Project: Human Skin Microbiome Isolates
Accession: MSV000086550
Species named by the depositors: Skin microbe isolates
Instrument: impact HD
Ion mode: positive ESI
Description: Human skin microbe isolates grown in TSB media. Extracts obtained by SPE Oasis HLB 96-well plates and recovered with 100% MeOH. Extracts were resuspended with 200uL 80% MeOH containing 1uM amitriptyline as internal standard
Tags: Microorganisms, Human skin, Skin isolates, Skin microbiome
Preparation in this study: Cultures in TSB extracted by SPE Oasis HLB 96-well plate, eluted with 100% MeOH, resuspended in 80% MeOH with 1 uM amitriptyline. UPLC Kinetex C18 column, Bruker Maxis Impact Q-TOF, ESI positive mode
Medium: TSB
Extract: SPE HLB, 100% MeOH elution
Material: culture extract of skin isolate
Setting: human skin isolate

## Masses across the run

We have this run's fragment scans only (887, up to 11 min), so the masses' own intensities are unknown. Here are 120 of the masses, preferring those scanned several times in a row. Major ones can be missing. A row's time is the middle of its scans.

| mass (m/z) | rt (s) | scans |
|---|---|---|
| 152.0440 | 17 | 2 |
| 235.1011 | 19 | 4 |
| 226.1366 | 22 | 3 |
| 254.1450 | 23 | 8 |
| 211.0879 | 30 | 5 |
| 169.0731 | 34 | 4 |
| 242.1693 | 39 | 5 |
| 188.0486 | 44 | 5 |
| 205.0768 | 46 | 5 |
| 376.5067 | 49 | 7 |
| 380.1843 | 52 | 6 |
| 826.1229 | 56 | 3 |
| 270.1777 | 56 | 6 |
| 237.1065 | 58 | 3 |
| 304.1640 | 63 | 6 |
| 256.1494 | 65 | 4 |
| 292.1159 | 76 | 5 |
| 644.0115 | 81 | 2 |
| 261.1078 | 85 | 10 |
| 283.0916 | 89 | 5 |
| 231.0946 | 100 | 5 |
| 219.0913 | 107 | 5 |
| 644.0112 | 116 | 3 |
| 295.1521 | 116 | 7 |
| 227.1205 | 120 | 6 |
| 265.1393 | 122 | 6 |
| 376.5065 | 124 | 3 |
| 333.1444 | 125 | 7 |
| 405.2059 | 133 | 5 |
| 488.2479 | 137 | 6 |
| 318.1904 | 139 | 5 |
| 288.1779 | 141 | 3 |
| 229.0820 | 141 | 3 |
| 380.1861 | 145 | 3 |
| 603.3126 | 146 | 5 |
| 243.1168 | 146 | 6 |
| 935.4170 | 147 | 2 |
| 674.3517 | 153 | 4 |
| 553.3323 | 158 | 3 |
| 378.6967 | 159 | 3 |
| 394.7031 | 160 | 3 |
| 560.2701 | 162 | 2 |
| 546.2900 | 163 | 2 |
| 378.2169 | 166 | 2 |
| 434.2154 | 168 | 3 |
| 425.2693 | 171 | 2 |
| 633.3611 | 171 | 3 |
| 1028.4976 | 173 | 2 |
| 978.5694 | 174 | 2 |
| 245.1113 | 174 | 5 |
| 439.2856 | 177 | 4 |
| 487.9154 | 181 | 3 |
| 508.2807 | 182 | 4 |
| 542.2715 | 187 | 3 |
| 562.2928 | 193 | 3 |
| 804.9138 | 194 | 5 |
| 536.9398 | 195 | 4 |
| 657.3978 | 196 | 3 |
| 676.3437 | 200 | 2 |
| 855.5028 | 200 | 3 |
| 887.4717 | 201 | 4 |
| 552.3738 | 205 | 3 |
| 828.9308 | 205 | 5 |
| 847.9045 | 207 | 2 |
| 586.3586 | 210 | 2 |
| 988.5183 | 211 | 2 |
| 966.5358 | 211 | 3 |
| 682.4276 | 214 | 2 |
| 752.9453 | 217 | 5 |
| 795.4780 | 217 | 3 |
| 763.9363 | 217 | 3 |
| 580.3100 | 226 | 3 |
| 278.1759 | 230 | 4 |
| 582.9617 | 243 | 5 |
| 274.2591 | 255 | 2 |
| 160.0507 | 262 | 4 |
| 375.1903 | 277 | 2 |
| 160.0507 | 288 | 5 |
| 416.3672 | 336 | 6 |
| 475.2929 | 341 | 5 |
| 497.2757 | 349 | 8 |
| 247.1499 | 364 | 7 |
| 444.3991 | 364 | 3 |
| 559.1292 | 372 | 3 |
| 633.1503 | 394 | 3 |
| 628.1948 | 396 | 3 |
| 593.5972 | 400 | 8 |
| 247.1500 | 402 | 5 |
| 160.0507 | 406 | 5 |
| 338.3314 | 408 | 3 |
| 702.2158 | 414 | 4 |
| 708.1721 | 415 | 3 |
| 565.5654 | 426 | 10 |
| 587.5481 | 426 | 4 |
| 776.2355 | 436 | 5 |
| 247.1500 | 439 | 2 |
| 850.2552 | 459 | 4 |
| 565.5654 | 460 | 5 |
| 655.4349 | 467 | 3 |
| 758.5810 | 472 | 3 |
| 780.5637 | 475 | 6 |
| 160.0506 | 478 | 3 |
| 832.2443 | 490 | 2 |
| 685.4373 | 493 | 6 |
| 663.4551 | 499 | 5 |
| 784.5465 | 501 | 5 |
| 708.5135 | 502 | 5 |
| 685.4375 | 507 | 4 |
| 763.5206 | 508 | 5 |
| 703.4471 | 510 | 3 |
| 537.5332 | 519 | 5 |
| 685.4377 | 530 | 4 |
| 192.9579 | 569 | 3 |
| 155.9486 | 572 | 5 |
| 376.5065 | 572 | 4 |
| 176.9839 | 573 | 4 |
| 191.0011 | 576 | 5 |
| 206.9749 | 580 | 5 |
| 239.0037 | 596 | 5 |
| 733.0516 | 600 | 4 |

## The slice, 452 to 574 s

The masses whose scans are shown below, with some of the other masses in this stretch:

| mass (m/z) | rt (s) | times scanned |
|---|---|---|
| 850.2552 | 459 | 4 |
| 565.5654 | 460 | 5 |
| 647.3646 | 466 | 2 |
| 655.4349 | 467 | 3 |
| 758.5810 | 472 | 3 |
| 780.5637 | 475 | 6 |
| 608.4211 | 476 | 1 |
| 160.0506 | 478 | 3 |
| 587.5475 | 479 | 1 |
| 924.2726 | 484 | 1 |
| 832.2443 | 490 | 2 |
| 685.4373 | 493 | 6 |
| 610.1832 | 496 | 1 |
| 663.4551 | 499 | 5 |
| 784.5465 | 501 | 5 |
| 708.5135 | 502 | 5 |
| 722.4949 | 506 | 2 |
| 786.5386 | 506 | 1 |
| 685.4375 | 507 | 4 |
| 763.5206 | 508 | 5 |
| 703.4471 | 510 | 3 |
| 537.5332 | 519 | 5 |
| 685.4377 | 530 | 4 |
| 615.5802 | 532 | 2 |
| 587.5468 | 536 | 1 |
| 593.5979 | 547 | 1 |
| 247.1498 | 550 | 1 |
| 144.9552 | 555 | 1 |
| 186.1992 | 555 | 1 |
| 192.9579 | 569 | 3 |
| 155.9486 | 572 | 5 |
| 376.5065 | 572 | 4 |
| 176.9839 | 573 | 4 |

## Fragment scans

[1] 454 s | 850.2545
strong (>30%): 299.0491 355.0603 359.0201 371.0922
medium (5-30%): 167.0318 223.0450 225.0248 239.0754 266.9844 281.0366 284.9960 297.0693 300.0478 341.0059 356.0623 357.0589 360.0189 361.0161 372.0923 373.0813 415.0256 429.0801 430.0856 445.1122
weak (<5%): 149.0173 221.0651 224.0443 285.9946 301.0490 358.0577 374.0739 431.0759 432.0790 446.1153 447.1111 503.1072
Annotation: Ion formula probably C42H44NO18+. This ion alone may not settle the call. Estimated probability 0.81.
Peaks: 223.0450 C7H11O8+; 225.0248 C6H9O9+; 239.0754 C8H15O8+; 284.9960 C6H7NO12+•; 300.0478 C12H12O9+•; 360.0189 C12H10NO12+; 371.0922 C23H15O5+; 372.0923 C15H18NO10+; 431.0759 C24H15O8+; 445.1122 C22H21O10+

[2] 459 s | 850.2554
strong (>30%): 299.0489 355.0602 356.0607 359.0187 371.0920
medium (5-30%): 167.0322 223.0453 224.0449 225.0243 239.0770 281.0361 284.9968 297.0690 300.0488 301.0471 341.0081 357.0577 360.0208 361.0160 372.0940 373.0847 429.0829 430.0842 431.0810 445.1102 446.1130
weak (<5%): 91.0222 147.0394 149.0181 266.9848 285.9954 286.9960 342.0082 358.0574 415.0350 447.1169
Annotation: Ion formula probably C42H44NO18+. This ion alone may not settle the call. Estimated probability 0.78.
Peaks: 223.0453 C7H11O8+; 225.0243 C6H9O9+; 239.0770 C8H15O8+; 284.9968 C6H7NO12+•; 371.0920 C23H15O5+; 429.0829 C21H17O10+; 431.0810 C17H19O13+; 446.1130 C14H24NO15+

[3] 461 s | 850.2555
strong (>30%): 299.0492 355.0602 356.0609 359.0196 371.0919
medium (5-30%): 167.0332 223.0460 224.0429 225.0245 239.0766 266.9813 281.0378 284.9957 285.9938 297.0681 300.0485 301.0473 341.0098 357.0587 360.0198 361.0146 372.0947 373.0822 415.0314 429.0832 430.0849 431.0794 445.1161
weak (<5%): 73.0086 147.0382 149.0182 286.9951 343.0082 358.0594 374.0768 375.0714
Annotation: Ion formula probably C42H44NO18+. This ion alone may not settle the call. Estimated probability 0.78.
Peaks: 167.0332 C8H7O4+; 225.0245 C6H9O9+; 239.0766 C8H15O8+; 284.9957 C6H7NO12+•; 300.0485 C12H12O9+•; 360.0198 C12H10NO12+; 371.0919 C23H15O5+; 375.0714 C18H15O9+; 429.0832 C24H15NO7+•

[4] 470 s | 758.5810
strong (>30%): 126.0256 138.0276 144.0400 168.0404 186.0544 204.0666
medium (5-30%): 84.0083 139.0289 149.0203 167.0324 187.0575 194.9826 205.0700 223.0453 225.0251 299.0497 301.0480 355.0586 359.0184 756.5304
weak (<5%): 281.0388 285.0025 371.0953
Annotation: By mass alone: 168.0404 C6H6N3O3+, 84.0083 C3H2NO2+. Formula: undetermined. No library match.

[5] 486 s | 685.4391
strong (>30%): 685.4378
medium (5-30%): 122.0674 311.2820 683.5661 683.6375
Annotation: Ion formula probably C42H63NaO4P+. This ion alone may not settle the call.

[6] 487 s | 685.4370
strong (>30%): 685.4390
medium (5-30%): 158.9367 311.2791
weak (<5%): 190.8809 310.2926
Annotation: Composition C42H63NaO4P+; not identified further. This ion alone may not settle the call.

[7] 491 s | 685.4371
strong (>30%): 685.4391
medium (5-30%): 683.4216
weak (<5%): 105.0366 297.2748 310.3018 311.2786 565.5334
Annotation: Composition C42H63NaO4P+; not identified further. This ion alone may not settle the call.

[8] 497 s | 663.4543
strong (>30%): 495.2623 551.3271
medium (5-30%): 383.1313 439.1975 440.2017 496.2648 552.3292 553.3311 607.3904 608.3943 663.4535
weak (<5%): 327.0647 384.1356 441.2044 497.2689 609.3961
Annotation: Composition C42H64O4P+; not identified further. This scan alone may not settle the call.

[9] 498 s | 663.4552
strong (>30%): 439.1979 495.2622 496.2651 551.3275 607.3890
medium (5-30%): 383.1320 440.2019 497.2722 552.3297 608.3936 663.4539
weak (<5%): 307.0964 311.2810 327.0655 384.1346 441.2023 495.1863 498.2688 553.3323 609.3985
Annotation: Composition C42H64O4P+; not identified further. This scan alone may not settle the call.

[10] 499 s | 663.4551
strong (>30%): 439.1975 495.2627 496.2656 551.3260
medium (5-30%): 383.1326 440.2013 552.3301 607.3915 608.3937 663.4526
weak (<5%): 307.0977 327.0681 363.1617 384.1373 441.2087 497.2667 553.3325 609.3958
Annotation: Composition C42H64O4P+; not identified further. This scan alone may not settle the call.

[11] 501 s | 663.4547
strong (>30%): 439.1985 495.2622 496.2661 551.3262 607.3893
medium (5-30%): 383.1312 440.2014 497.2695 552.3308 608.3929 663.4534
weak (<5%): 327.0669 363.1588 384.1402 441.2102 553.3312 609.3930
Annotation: Composition C42H64O4P+; not identified further. This scan alone may not settle the call.

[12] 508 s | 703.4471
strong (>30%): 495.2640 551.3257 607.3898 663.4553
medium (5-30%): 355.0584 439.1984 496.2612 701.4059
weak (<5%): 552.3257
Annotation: Ion formula probably C42H65NaO5P+. Estimated probability 0.87.
Peaks: 495.2640 C28H41NaO4P+; 551.3257 C32H49NaO4P+ (loss of C10H16O); 663.4553 C42H64O4P+ (loss of HNaO)

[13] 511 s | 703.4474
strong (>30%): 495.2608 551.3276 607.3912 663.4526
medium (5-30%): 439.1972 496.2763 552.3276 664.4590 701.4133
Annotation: Ion formula probably C42H65NaO5P+. Estimated probability 0.87.
Peaks: 607.3912 C38H56O4P+ (loss of C4H9NaO)

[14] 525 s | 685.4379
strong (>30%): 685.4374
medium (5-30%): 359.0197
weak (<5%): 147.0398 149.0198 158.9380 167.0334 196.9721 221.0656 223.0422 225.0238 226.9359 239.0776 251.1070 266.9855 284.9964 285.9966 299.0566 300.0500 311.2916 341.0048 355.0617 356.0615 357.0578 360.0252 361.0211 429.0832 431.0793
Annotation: Ion formula probably C42H63NaO4P+. This ion alone may not settle the call.

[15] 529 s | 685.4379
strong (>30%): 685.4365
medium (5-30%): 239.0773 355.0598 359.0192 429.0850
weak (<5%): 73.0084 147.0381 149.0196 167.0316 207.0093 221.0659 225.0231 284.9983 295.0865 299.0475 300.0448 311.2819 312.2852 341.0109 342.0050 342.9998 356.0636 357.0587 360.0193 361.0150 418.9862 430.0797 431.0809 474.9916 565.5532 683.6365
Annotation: Ion formula probably C42H63NaO4P+. This ion alone may not settle the call.

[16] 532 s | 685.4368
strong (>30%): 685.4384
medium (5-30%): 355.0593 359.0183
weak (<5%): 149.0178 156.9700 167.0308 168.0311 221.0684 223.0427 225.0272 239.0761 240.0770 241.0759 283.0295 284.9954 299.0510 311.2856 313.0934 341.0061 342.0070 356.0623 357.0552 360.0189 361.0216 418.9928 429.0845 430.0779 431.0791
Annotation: Composition C42H63NaO4P+; not identified further. This ion alone may not settle the call.

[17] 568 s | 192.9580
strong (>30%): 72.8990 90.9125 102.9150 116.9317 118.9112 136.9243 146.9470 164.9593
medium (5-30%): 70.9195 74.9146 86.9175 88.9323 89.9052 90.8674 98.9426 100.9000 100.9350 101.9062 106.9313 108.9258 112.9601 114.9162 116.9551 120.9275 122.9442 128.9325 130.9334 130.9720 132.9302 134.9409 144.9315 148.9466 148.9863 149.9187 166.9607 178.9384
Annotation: Reads as inorganic or metal-containing ion. Estimated probability 0.80.

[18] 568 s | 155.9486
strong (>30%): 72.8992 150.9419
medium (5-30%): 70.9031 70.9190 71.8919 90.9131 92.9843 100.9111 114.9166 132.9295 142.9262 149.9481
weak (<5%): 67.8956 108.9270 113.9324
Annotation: Reads as inorganic or metal-containing ion. Estimated probability 0.80.

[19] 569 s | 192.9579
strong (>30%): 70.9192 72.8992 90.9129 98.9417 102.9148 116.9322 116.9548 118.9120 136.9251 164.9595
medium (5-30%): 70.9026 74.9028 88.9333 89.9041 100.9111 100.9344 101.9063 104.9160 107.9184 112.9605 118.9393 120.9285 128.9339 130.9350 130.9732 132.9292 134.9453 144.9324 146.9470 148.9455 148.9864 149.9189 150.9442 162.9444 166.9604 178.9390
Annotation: Reads as inorganic or metal-containing ion. Estimated probability 0.80.

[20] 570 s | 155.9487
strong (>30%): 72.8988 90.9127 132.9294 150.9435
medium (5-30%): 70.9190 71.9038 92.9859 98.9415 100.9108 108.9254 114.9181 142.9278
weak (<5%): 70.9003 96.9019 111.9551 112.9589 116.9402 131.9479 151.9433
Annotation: Reads as inorganic or metal-containing ion. Estimated probability 0.80.

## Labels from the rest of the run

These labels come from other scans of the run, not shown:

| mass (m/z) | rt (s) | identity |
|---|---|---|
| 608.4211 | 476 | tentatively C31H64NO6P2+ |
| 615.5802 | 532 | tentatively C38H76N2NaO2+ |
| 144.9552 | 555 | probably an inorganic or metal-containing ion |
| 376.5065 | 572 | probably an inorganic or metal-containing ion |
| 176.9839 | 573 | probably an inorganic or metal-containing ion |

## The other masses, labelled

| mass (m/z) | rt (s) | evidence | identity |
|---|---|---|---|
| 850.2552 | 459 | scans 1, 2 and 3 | tentatively C42H44NO18+ |
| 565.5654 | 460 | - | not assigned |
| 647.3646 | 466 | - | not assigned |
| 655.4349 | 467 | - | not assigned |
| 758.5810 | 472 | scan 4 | not assigned |
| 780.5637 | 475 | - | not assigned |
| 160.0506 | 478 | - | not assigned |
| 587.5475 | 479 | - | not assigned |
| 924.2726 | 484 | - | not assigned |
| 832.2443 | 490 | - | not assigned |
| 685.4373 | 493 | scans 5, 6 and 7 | tentatively C42H63NaO4P+ |
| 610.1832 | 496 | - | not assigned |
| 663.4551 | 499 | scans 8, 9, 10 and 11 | probably C42H64O4P+ |
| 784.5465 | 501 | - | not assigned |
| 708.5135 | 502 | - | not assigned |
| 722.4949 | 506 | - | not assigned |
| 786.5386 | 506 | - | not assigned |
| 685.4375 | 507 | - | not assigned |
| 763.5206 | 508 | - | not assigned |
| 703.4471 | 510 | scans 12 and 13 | tentatively C42H65NaO5P+ |
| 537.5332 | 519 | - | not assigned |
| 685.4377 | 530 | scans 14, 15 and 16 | tentatively C42H63NaO4P+ |
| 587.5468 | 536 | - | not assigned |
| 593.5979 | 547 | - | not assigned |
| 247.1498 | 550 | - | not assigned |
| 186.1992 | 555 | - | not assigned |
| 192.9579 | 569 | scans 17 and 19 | probably an inorganic or metal-containing ion |
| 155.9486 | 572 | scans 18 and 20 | probably an inorganic or metal-containing ion |